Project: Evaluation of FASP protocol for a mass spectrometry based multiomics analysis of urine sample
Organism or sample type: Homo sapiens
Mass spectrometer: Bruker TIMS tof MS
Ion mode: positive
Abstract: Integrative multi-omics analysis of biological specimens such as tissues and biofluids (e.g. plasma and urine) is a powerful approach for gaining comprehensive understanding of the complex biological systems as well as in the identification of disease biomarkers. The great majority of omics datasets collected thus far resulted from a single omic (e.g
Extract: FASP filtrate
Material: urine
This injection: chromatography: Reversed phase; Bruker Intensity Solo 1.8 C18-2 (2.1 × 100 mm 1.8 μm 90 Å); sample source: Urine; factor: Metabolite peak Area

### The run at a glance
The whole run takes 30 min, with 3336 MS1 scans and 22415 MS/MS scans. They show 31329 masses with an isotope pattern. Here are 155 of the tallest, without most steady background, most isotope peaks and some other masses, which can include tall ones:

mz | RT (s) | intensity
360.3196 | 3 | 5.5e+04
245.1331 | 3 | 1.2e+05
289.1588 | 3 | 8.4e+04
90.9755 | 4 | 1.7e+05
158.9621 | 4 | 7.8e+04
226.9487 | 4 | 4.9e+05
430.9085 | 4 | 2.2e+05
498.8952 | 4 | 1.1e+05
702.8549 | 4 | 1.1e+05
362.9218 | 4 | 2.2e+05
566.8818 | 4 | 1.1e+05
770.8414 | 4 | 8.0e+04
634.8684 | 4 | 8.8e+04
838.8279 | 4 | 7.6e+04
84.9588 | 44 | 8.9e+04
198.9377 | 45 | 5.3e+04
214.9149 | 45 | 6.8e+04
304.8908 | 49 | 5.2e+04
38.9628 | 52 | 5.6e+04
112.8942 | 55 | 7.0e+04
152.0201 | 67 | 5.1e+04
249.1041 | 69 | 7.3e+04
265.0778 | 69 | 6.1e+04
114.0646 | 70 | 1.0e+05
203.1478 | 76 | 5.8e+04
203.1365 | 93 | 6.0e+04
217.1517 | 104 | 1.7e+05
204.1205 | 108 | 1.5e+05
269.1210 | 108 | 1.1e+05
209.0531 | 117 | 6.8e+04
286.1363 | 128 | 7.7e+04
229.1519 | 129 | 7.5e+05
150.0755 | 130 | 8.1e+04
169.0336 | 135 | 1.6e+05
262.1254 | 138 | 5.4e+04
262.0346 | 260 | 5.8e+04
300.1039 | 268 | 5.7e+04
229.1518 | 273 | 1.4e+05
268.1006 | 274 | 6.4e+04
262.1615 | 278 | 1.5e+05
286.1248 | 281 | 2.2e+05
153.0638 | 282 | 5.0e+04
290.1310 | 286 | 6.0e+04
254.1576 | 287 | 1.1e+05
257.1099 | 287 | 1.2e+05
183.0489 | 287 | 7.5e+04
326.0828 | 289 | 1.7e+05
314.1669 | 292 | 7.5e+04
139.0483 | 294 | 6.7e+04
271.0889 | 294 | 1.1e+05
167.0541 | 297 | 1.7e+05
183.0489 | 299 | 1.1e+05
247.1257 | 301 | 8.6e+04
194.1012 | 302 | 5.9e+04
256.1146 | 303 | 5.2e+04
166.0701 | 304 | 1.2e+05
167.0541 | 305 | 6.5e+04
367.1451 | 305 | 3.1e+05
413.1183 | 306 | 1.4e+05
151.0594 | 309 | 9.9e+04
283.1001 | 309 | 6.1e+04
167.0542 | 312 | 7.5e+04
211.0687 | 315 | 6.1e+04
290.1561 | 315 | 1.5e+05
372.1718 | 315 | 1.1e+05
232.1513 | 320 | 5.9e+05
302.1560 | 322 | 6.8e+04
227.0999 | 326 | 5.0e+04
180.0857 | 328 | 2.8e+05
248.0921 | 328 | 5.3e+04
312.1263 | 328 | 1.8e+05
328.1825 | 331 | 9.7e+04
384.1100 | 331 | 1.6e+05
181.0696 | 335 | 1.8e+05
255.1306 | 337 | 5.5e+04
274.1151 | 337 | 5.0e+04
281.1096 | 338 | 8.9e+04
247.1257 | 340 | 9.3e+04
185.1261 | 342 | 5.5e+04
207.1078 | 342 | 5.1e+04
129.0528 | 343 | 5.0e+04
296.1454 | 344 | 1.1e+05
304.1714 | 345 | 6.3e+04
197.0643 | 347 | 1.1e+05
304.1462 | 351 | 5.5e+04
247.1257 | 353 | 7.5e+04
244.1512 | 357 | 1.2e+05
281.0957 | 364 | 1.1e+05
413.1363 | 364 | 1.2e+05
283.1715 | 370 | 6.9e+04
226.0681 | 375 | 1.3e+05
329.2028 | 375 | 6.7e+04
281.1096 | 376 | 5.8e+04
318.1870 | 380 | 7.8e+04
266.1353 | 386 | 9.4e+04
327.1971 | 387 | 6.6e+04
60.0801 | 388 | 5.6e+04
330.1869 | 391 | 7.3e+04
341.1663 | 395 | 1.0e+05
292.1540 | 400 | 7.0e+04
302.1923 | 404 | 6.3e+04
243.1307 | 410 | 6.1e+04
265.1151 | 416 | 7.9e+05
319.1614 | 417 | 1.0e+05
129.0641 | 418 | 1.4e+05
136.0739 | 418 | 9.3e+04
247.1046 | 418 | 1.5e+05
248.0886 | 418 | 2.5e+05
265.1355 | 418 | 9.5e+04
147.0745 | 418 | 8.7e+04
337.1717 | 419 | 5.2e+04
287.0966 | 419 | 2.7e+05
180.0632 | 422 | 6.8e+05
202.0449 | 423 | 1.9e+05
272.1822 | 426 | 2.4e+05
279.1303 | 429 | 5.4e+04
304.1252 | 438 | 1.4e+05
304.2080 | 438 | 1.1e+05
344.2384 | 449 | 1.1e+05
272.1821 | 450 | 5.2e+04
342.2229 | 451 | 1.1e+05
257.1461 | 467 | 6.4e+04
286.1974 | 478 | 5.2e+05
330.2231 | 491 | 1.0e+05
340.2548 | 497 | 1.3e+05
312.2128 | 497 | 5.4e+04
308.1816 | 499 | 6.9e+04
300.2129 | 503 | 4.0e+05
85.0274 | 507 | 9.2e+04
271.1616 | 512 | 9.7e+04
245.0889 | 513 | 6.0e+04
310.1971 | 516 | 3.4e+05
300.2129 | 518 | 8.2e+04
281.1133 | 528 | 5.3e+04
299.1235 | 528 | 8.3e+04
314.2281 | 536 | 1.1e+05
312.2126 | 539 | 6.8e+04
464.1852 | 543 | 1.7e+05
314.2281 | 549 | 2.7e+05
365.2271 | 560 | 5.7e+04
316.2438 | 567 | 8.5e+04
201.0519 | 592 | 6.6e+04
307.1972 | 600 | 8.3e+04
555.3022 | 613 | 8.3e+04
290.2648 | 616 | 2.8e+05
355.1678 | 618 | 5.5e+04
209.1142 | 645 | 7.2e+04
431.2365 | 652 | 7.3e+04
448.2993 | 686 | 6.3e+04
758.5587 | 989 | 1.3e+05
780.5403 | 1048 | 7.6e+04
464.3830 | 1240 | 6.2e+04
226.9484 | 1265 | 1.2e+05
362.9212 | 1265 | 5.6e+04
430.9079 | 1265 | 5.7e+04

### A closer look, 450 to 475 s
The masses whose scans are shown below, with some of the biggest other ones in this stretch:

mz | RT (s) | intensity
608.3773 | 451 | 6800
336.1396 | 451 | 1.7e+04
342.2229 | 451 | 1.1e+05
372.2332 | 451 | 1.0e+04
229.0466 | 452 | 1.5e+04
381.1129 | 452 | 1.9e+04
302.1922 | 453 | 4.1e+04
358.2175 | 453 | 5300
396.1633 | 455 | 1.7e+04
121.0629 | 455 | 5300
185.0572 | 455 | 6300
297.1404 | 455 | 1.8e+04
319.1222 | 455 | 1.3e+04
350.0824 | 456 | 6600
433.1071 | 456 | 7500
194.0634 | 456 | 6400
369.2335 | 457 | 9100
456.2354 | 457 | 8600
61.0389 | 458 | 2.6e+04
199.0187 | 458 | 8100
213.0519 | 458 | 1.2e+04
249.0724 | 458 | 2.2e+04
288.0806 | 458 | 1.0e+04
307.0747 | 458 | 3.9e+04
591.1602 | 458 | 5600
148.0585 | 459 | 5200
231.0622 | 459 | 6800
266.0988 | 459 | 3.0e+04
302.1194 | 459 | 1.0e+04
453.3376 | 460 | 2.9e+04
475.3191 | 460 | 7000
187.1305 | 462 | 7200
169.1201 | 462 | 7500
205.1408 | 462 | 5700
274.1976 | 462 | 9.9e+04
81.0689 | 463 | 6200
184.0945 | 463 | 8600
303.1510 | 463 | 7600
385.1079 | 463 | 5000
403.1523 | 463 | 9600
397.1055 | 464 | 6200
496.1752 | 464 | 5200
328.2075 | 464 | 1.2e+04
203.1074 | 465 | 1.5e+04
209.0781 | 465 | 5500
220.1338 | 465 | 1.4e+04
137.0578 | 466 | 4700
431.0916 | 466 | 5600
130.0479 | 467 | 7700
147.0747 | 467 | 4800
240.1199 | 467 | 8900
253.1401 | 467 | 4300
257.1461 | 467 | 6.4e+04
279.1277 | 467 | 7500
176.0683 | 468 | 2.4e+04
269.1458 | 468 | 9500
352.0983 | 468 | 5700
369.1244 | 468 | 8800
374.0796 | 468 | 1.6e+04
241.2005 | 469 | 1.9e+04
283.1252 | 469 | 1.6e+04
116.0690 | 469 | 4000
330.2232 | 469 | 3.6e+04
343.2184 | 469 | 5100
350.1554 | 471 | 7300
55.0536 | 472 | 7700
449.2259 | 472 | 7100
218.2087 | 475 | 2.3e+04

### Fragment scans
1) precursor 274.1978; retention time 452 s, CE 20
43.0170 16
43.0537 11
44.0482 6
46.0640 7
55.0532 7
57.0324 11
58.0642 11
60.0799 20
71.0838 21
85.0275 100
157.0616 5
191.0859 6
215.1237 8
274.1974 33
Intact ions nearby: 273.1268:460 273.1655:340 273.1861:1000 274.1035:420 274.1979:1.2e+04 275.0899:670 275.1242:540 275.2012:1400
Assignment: Likely the lipid CAR 7:0 (C14H27NO4, [M+H]+).
Fragment ions:
43.0170 = C2H3O+
43.0537 = C3H7+
44.0482 = C2H6N+
46.0640 = C2H8N+
55.0532 = C4H7+
57.0324 = C3H5O+
58.0642 = C3H8N+
60.0799 = C3H10N+
71.0838 = C5H11+
85.0275 = C4H5O2+
274.1974 = C14H28NO4+ precursor

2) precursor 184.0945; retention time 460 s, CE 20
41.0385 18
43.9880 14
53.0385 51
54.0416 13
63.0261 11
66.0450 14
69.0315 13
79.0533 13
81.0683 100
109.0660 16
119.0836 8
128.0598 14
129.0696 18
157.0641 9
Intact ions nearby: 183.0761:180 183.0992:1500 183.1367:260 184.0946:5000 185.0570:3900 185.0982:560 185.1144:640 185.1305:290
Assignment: Best ion formula, uncertain: C9H14NO3+. This scan alone may not settle the call.
Fragment ions:
41.0385 = C3H5+
53.0385 = C4H5+
69.0315 = C4H5O+
79.0533 = C6H7+
81.0683 = C6H9+
109.0660 = C7H9O+ (C2H5NO2 lost)

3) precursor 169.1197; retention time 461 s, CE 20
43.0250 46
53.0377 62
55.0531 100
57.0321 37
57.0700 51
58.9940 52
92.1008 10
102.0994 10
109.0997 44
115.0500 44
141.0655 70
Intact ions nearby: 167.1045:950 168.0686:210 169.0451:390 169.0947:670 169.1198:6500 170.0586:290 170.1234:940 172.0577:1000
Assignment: Composition C10H17O2+; not identified further. This scan alone may not settle the call.
Fragment ions:
53.0377 = C4H5+
55.0531 = C4H7+
57.0321 = C3H5O+
57.0700 = C4H9+
109.0997 = C8H13+ (C2H4O2 lost)

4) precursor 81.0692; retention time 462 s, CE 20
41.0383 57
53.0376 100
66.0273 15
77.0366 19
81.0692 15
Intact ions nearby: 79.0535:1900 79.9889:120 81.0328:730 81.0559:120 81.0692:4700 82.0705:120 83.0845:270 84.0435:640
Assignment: Comes out with scan 2, whose fragments include this mass, so it may be a piece broken off in the ion source. From this scan alone: Best ion formula, uncertain: C6H9+.
Fragment ions:
41.0383 = C3H5+ (C3H4 lost)
53.0376 = C4H5+ (C2H4 lost)
81.0692 = C6H9+ precursor

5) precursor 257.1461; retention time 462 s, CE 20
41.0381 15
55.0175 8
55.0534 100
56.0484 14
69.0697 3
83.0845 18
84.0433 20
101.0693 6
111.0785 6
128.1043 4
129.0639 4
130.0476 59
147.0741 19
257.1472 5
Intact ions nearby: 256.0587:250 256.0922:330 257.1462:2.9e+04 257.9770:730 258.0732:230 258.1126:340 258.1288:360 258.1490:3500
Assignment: Composition C12H21N2O4+; not identified further. Class: Carboxylic acids and derivatives.
Fragment ions:
41.0381 = C3H5+
55.0175 = C3H3O+
55.0534 = C4H7+
56.0484 = C3H6N+
83.0845 = C6H11+
84.0433 = C4H6NO+
101.0693 = C4H9N2O+
111.0785 = C7H11O+
130.0476 = C5H8NO3+
147.0741 = C5H11N2O3+
257.1472 = C12H21N2O4+ precursor

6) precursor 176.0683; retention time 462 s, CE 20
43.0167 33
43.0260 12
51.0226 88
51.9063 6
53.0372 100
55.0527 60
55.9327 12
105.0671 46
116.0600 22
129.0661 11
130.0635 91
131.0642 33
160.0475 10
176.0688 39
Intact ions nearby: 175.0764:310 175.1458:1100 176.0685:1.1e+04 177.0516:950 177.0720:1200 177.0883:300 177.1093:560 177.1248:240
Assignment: Likely formula C10H9NO2 ([M+H]+, ion C10H10NO2+). This scan alone may not settle the call.
Chance of each structure for C10H9NO2 [M+H]+:
Indole-3-acetic acid, O=C(O)Cc1c[nH]c2ccccc12, p=24%
not listed, p=76%
Fragment ions:
43.0167 = C2H3O+
51.0226 = C4H3+
53.0372 = C4H5+
55.0527 = C4H7+
130.0635 = C9H8N+ (CH2O2 lost)
176.0688 = C10H10NO2+ precursor

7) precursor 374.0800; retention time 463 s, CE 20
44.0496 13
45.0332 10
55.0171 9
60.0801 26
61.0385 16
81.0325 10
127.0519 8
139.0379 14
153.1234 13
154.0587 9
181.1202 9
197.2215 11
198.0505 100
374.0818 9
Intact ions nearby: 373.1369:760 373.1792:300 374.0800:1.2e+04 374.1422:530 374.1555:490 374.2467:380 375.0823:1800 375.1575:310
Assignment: Precursor loses C6H8O6 to 198.0505. Low-mass fragments fit 60.0801 C3H10N+, 55.0171 C3H3O+, 45.0332 C2H5O+, 44.0496 C2H6N+.

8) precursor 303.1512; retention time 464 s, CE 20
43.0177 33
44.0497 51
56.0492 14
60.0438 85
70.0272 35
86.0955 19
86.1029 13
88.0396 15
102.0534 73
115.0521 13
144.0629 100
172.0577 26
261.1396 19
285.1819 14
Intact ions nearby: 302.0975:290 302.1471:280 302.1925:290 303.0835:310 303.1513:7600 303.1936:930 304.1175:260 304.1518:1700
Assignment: Best ion formula, uncertain: C13H23N2O6+. This scan alone may not settle the call.
Fragment ions:
43.0177 = C2H3O+
44.0497 = C2H6N+
56.0492 = C3H6N+
60.0438 = C2H6NO+
70.0272 = C3H4NO+
86.0955 = C5H12N+
88.0396 = C3H6NO2+
102.0534 = C4H8NO2+
115.0521 = C9H7+
144.0629 = C6H10NO3+
172.0577 = C7H10NO4+

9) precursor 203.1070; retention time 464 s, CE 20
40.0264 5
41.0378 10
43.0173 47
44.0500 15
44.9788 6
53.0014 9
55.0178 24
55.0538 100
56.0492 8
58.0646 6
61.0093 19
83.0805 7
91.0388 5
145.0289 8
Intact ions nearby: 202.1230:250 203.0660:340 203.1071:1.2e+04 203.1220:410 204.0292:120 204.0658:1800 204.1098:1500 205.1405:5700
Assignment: Best ion formula, uncertain: C10H19O2S+. The call may need more than this one scan.
Fragment ions:
41.0378 = C3H5+
43.0173 = C2H3O+
44.9788 = CHS+
53.0014 = C3HO+
55.0178 = C3H3O+
55.0538 = C4H7+
61.0093 = C2H5S+

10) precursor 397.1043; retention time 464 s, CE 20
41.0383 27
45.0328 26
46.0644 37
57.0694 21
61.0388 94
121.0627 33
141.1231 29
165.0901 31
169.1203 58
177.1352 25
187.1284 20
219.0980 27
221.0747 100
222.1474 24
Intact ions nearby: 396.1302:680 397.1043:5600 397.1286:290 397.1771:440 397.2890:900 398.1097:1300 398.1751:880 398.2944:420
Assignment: Formula candidates: C17H21N2O7S+, score 0.13. Precursor loses C6H8O6 to 221.0747. Low-mass fragments fit 57.0694 C4H9+, 46.0644 C2H8N+, 45.0328 C2H5O+, 41.0383 C3H5+.

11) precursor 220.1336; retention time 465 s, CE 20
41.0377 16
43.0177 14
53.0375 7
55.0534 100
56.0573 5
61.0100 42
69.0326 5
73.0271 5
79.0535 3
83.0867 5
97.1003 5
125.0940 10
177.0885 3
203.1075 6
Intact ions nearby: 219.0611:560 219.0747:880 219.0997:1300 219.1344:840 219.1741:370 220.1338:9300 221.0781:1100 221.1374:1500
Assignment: Best ion formula, uncertain: C10H22NO2S+.
Fragment ions:
41.0377 = C3H5+
43.0177 = C2H3O+
53.0375 = C4H5+
55.0534 = C4H7+
61.0100 = C2H5S+
69.0326 = C4H5O+
73.0271 = C3H5O2+
83.0867 = C6H11+
97.1003 = C7H13+
125.0940 = C8H13O+
203.1075 = C10H19O2S+ (NH3 lost)

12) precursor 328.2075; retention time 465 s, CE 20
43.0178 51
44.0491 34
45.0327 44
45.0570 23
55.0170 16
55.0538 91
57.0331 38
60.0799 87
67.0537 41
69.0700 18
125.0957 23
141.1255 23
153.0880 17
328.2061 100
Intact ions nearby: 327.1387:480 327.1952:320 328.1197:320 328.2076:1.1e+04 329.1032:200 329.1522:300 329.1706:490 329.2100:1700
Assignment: Composition C17H30NO5+; not identified further.
Fragment ions:
43.0178 = C2H3O+
44.0491 = C2H6N+
45.0327 = C2H5O+
55.0170 = C3H3O+
55.0538 = C4H7+
57.0331 = C3H5O+
60.0799 = C3H10N+
67.0537 = C5H7+
69.0700 = C5H9+
125.0957 = C8H13O+
141.1255 = C9H17O+

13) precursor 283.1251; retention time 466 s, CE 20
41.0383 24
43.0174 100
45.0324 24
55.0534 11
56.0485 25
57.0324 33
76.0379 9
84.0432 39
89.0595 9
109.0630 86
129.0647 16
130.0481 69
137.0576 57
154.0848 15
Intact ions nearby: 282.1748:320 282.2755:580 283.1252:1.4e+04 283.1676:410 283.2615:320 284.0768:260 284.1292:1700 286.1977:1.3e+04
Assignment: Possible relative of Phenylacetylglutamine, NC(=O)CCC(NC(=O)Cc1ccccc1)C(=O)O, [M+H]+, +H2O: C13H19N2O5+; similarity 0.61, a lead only. Formula candidates: C13H19N2O5+, score 0.17. Precursor loses C5H7NO3 to 154.0848. Low-mass fragments fit 89.0595 C4H9O2+, 76.0379 C2H6NO2+, 57.0324 C3H5O+, 56.0485 C3H6N+, 55.0534 C4H7+, 45.0324 C2H5O+, 43.0174 C2H3O+, 41.0383 C3H5+.

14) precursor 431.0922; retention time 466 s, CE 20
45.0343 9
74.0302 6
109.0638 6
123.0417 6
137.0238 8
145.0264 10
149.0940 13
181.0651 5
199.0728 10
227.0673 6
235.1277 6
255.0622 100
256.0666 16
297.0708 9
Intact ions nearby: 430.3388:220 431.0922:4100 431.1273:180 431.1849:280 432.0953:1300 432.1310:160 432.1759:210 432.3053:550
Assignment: Formula candidates: C15H20N4O9P+, score 0.11; C16H19N2O12+, score 0.11. Precursor loses C6H8O6 to 255.0622. Low-mass fragments fit 45.0343 C2H5O+.

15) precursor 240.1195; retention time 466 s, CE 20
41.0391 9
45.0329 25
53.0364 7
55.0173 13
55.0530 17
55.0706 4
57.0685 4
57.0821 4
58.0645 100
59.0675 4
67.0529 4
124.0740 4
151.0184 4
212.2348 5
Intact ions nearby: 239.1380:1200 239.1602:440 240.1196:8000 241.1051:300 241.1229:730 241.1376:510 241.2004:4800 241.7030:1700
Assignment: Best ion formula, uncertain: C12H18NO4+. This scan alone may not settle the call.
Fragment ions:
41.0391 = C3H5+
45.0329 = C2H5O+
53.0364 = C4H5+
55.0173 = C3H3O+
55.0530 = C4H7+
57.0685 = C4H9+
58.0645 = C3H8N+
124.0740 = C7H10NO+

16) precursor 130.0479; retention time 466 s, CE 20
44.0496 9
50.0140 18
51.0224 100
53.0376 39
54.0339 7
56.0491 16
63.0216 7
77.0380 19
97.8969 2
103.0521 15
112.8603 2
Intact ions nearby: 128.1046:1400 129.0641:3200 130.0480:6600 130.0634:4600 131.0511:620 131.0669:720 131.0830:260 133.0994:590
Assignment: Likely formula C5H7NO3 ([M+H]+, ion C5H8NO3+). Class: Carboxylic acids and derivatives.
Chance of each structure for C5H7NO3 [M+H]+:
Pyroglutamic acid, O=C1CCC(C(=O)O)N1, p=10%
4-hydroxy-2,3-dihydro-1H-pyrrole-2-carboxylic acid, O=C(O)C1CC(O)=CN1, p=4%
not listed, p=86%
Fragment ions:
44.0496 = C2H6N+ (C3H2O3 lost)
51.0224 = C4H3+ (CH5NO3 lost)
53.0376 = C4H5+ (CH3NO3 lost)
54.0339 = C3H4N+ (C2H4O3 lost)
56.0491 = C3H6N+ (C2H2O3 lost)

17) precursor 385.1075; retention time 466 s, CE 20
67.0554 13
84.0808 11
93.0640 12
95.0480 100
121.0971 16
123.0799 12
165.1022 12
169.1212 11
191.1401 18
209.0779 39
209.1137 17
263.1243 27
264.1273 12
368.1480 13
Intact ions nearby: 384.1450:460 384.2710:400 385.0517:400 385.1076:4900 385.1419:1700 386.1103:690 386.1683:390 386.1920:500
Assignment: Precursor loses C6H8O6 to 209.0779. Low-mass fragments fit 84.0808 C5H10N+, 67.0554 C5H7+.

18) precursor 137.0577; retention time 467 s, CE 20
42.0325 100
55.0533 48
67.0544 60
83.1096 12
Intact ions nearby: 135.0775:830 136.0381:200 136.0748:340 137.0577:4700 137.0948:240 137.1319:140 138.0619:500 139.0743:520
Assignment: Best ion formula, uncertain: C8H9O2+. This scan alone may not settle the call. Much of the strong signal is not assigned to this ion.

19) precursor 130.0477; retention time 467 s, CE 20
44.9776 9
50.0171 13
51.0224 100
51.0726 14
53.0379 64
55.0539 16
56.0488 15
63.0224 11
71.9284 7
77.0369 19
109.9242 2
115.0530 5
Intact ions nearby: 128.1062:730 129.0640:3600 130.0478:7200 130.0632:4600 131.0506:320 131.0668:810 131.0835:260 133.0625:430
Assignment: Likely formula C5H7NO3 ([M+H]+, ion C5H8NO3+).
Chance of each structure for C5H7NO3 [M+H]+:
Pyroglutamic acid, O=C1CCC(C(=O)O)N1, p=9%
4-hydroxy-2,3-dihydro-1H-pyrrole-2-carboxylic acid, O=C(O)C1CC(O)=CN1, p=4%
not listed, p=87%
Fragment ions:
51.0224 = C4H3+ (CH5NO3 lost)
53.0379 = C4H5+ (CH3NO3 lost)
55.0539 = C4H7+ (CHNO3 lost)
56.0488 = C3H6N+ (C2H2O3 lost)

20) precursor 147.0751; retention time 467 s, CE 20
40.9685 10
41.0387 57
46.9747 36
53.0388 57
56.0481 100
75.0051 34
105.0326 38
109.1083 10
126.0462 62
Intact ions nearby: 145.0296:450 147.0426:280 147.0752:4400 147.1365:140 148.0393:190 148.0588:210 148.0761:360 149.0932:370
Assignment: Tentatively Glutamine, NC(=O)CCC(N)C(=O)O (C5H10N2O3, [M+H]+). This scan alone may not settle the call.
Chance of each structure for C5H10N2O3 [M+H]+:
Glutamine, NC(=O)CCC(N)C(=O)O, p=52%
not listed, p=48%
Fragment ions:
41.0387 = C3H5+
53.0388 = C4H5+ (CH6N2O3 lost)
56.0481 = C3H6N+ (C2H5NO3 lost)

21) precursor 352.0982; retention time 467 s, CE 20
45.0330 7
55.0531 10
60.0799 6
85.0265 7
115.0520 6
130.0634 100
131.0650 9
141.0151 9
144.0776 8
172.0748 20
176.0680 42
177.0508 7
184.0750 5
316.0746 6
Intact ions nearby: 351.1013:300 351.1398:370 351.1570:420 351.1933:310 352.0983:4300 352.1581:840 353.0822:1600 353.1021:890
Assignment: Best ion formula, uncertain: C16H18NO8+. Another ion of the same compound would help confirm this.
Fragment ions:
45.0330 = C2H5O+
55.0531 = C4H7+
60.0799 = C3H10N+
85.0265 = C4H5O2+
115.0520 = C9H7+
130.0634 = C9H8N+
172.0748 = C11H10NO+
176.0680 = C10H10NO2+
184.0750 = C12H10NO+

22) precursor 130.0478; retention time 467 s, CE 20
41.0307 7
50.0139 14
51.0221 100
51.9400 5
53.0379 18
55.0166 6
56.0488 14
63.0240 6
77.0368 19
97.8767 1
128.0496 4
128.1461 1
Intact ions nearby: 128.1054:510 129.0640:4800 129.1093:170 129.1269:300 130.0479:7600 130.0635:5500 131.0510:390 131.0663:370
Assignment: Likely formula C5H7NO3 ([M+H]+, ion C5H8NO3+).
Chance of each structure for C5H7NO3 [M+H]+:
Pyroglutamic acid, O=C1CCC(C(=O)O)N1, p=9%
4-hydroxy-2,3-dihydro-1H-pyrrole-2-carboxylic acid, O=C(O)C1CC(O)=CN1, p=4%
not listed, p=87%
Fragment ions:
51.0221 = C4H3+ (CH5NO3 lost)
53.0379 = C4H5+ (CH3NO3 lost)
55.0166 = C3H3O+ (C2H5NO2 lost)
56.0488 = C3H6N+ (C2H2O3 lost)

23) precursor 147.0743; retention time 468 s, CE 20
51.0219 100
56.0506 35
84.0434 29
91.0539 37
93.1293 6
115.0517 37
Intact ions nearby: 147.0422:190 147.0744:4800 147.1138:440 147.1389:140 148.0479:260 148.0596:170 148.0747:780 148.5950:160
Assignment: Composition C5H11N2O3+; not identified further.
Fragment ions:
51.0219 = C4H3+
56.0506 = C3H6N+ (C2H5NO3 lost)
84.0434 = C4H6NO+ (CH5NO2 lost)

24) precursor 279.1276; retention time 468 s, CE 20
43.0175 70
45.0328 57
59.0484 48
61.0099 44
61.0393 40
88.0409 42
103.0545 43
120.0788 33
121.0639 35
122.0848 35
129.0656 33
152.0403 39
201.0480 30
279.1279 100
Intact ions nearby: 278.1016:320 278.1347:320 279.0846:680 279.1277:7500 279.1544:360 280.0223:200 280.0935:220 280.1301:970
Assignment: Best ion formula, uncertain: C12H20N2NaO4+. Another ion of the same compound would help confirm this.
Fragment ions:
43.0175 = C2H3O+
45.0328 = C2H5O+
59.0484 = C3H7O+
103.0545 = C8H7+
121.0639 = C8H9O+
279.1279 = C12H20N2NaO4+ precursor

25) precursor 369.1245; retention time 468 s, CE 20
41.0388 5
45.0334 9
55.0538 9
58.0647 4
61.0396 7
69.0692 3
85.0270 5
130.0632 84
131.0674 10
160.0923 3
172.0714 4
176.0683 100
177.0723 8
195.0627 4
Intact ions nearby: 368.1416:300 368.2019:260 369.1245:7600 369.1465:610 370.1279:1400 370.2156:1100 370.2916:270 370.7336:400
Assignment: Comes out with scan 21, and together they fit one molecule, C16H17NO8, as [M+H]+ there and [M+NH4]+ here. So this ion is probably C16H21N2O8+.
Chance of each structure for C16H17NO8 [M+NH4]+:
Indolylacetylglucuronide, O=C(Cc1c[nH]c2ccccc12)OC1OC(C(=O)O)C(O)C(O)C1O, p=33%
not listed, p=67%
Fragment ions:
41.0388 = C3H5+
45.0334 = C2H5O+
55.0538 = C4H7+
58.0647 = C3H8N+
85.0270 = C4H5O2+
130.0632 = C9H8N+
176.0683 = C10H10NO2+

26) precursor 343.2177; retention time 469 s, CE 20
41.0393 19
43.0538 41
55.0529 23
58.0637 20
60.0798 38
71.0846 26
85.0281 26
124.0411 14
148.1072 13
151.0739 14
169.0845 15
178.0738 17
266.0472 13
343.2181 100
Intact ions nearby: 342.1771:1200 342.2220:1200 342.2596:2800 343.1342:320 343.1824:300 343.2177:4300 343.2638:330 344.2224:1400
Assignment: Low-mass fragments fit 71.0846 C5H11+, 60.0798 C3H10N+, 58.0637 C3H8N+, 55.0529 C4H7+, 43.0538 C3H7+, 41.0393 C3H5+.

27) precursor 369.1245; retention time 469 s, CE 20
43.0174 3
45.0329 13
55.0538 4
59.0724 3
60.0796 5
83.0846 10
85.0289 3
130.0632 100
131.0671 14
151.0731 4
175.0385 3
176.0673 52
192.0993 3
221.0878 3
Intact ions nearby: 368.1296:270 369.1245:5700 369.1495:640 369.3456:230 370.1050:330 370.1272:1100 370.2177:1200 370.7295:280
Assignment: Appears at about the same time as scan 21, and the two masses fit one molecule, C16H17NO8, as [M+H]+ there and [M+NH4]+ here. So this ion is probably C16H21N2O8+.
Chance of each structure for C16H17NO8 [M+NH4]+:
Indolylacetylglucuronide, O=C(Cc1c[nH]c2ccccc12)OC1OC(C(=O)O)C(O)C(O)C1O, p=33%
not listed, p=67%
Fragment ions:
45.0329 = C2H5O+
55.0538 = C4H7+
60.0796 = C3H10N+
83.0846 = C6H11+
130.0632 = C9H8N+
151.0731 = C9H11O2+

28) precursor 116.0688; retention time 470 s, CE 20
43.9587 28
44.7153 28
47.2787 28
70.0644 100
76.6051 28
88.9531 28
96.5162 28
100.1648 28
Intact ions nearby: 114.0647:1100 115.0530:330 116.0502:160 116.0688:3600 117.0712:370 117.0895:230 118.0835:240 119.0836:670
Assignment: Likely formula C5H9NO2 ([M+H]+, ion C5H10NO2+). Much of the strong signal is not assigned to this ion.

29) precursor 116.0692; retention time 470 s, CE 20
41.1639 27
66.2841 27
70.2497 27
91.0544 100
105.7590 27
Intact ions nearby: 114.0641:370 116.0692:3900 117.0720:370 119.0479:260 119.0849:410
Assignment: Composition C5H10NO2+; not identified further. This scan alone may not settle the call. Much of the strong signal is not assigned to this ion.

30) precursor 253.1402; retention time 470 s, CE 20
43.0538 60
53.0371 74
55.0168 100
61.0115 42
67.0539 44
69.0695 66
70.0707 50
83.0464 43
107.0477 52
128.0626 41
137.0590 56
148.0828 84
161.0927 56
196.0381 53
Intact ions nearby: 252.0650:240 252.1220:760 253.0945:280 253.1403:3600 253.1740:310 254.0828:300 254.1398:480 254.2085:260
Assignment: Low-mass fragments fit 69.0695 C5H9+, 55.0168 C3H3O+, 43.0538 C3H7+.

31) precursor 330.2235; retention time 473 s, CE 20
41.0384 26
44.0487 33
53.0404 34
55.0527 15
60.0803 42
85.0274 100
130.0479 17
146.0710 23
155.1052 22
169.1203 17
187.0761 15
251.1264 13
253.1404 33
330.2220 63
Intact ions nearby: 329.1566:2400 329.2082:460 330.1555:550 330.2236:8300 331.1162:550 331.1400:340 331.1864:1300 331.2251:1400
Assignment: [M+H]+ of CAR 10:1;O, C17H31NO5 (rule-based lipid annotation).
Fragment ions:
41.0384 = C3H5+
44.0487 = C2H6N+
55.0527 = C4H7+
60.0803 = C3H10N+
85.0274 = C4H5O2+
130.0479 = C5H8NO3+
155.1052 = C9H15O2+
169.1203 = C10H17O2+
253.1404 = C14H21O4+
330.2220 = C17H32NO5+ precursor

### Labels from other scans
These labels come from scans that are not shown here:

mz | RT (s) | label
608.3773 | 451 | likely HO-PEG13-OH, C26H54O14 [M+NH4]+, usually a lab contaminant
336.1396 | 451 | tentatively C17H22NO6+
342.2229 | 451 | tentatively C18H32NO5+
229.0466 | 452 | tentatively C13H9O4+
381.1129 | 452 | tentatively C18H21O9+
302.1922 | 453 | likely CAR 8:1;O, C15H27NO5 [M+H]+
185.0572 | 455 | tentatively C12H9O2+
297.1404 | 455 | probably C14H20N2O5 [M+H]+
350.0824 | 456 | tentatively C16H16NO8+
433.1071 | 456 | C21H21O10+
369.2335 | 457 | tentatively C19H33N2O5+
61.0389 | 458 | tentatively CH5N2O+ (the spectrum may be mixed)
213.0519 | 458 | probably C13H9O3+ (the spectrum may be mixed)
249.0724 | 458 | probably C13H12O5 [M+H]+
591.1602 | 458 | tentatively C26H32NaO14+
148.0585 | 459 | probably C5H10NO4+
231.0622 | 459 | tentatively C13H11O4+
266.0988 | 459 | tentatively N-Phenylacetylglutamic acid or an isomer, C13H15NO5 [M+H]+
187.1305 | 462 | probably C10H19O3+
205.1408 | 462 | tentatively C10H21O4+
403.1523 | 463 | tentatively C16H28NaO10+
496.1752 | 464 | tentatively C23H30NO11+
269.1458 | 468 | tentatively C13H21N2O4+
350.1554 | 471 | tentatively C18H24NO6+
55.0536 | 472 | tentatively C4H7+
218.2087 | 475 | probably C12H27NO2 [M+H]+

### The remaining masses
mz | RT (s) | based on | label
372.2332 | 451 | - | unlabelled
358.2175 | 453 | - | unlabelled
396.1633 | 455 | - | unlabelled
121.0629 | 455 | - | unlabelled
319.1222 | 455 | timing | probably [M+Na]+ of the molecule that gives 297.1404 (C14H20N2O5)
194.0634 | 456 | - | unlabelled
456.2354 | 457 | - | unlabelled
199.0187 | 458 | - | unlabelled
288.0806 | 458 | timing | probably [M+Na]+ of the molecule that gives 266.0988 (tentatively N-Phenylacetylglutamic acid or an isomer)
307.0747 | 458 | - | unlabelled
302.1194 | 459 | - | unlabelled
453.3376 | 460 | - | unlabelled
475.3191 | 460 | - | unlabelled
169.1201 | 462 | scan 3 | probably C10H17O2+
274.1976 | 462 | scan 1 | likely CAR 7:0, C14H27NO4 [M+H]+
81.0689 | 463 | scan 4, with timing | C6H9+, probably an in-source fragment of the molecule that gives 184.0945 (tentatively C9H14NO3+)
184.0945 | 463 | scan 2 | tentatively C9H14NO3+
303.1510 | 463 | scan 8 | tentatively C13H23N2O6+
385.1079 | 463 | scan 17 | unlabelled
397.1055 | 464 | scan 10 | unlabelled
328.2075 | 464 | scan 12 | C17H30NO5+
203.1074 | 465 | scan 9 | tentatively C10H19O2S+
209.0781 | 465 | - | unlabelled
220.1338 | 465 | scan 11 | tentatively C10H22NO2S+
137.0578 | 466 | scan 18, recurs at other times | tentatively C8H9O2+ (the spectrum may be mixed) (perhaps background, or a peak's tail)
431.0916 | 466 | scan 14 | unlabelled
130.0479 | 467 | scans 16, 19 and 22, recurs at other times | probably C5H7NO3 [M+H]+ (perhaps background, or a peak's tail)
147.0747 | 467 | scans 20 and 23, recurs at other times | tentatively Glutamine, C5H10N2O3 [M+H]+ (perhaps background, or a peak's tail)
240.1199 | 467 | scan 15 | tentatively C12H18NO4+
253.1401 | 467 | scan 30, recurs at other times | unlabelled (perhaps background, or a peak's tail)
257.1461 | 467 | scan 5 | C12H21N2O4+
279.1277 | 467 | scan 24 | tentatively C12H20N2NaO4+
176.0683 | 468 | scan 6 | probably C10H9NO2 [M+H]+
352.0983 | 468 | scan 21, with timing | probably [M+H]+ of the molecule that gives 369.1244 (C16H17NO8)
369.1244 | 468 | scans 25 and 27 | probably C16H17NO8 [M+NH4]+
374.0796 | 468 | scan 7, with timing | probably [M+Na]+ of the molecule that gives 369.1244 (C16H17NO8)
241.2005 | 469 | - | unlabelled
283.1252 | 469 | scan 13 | unlabelled
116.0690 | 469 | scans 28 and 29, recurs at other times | probably C5H9NO2 [M+H]+ (the spectrum may be mixed) (perhaps background, or a peak's tail)
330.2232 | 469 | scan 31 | CAR 10:1;O, C17H31NO5 [M+H]+
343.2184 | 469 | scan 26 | unlabelled
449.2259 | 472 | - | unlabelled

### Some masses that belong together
- At 455 s, 2 masses probably come from one molecule, C14H20N2O5: 297.1404 [M+H]+ and 319.1222 [M+Na]+.
- At 459 s, 2 masses probably come from one molecule, tentatively N-Phenylacetylglutamic acid or an isomer (C13H15NO5): 266.0988 [M+H]+ and 288.0806 [M+Na]+.
- At 468 s, 3 masses probably come from one molecule, C16H17NO8: 369.1244 [M+NH4]+, 352.0983 [M+H]+ and 374.0796 [M+Na]+.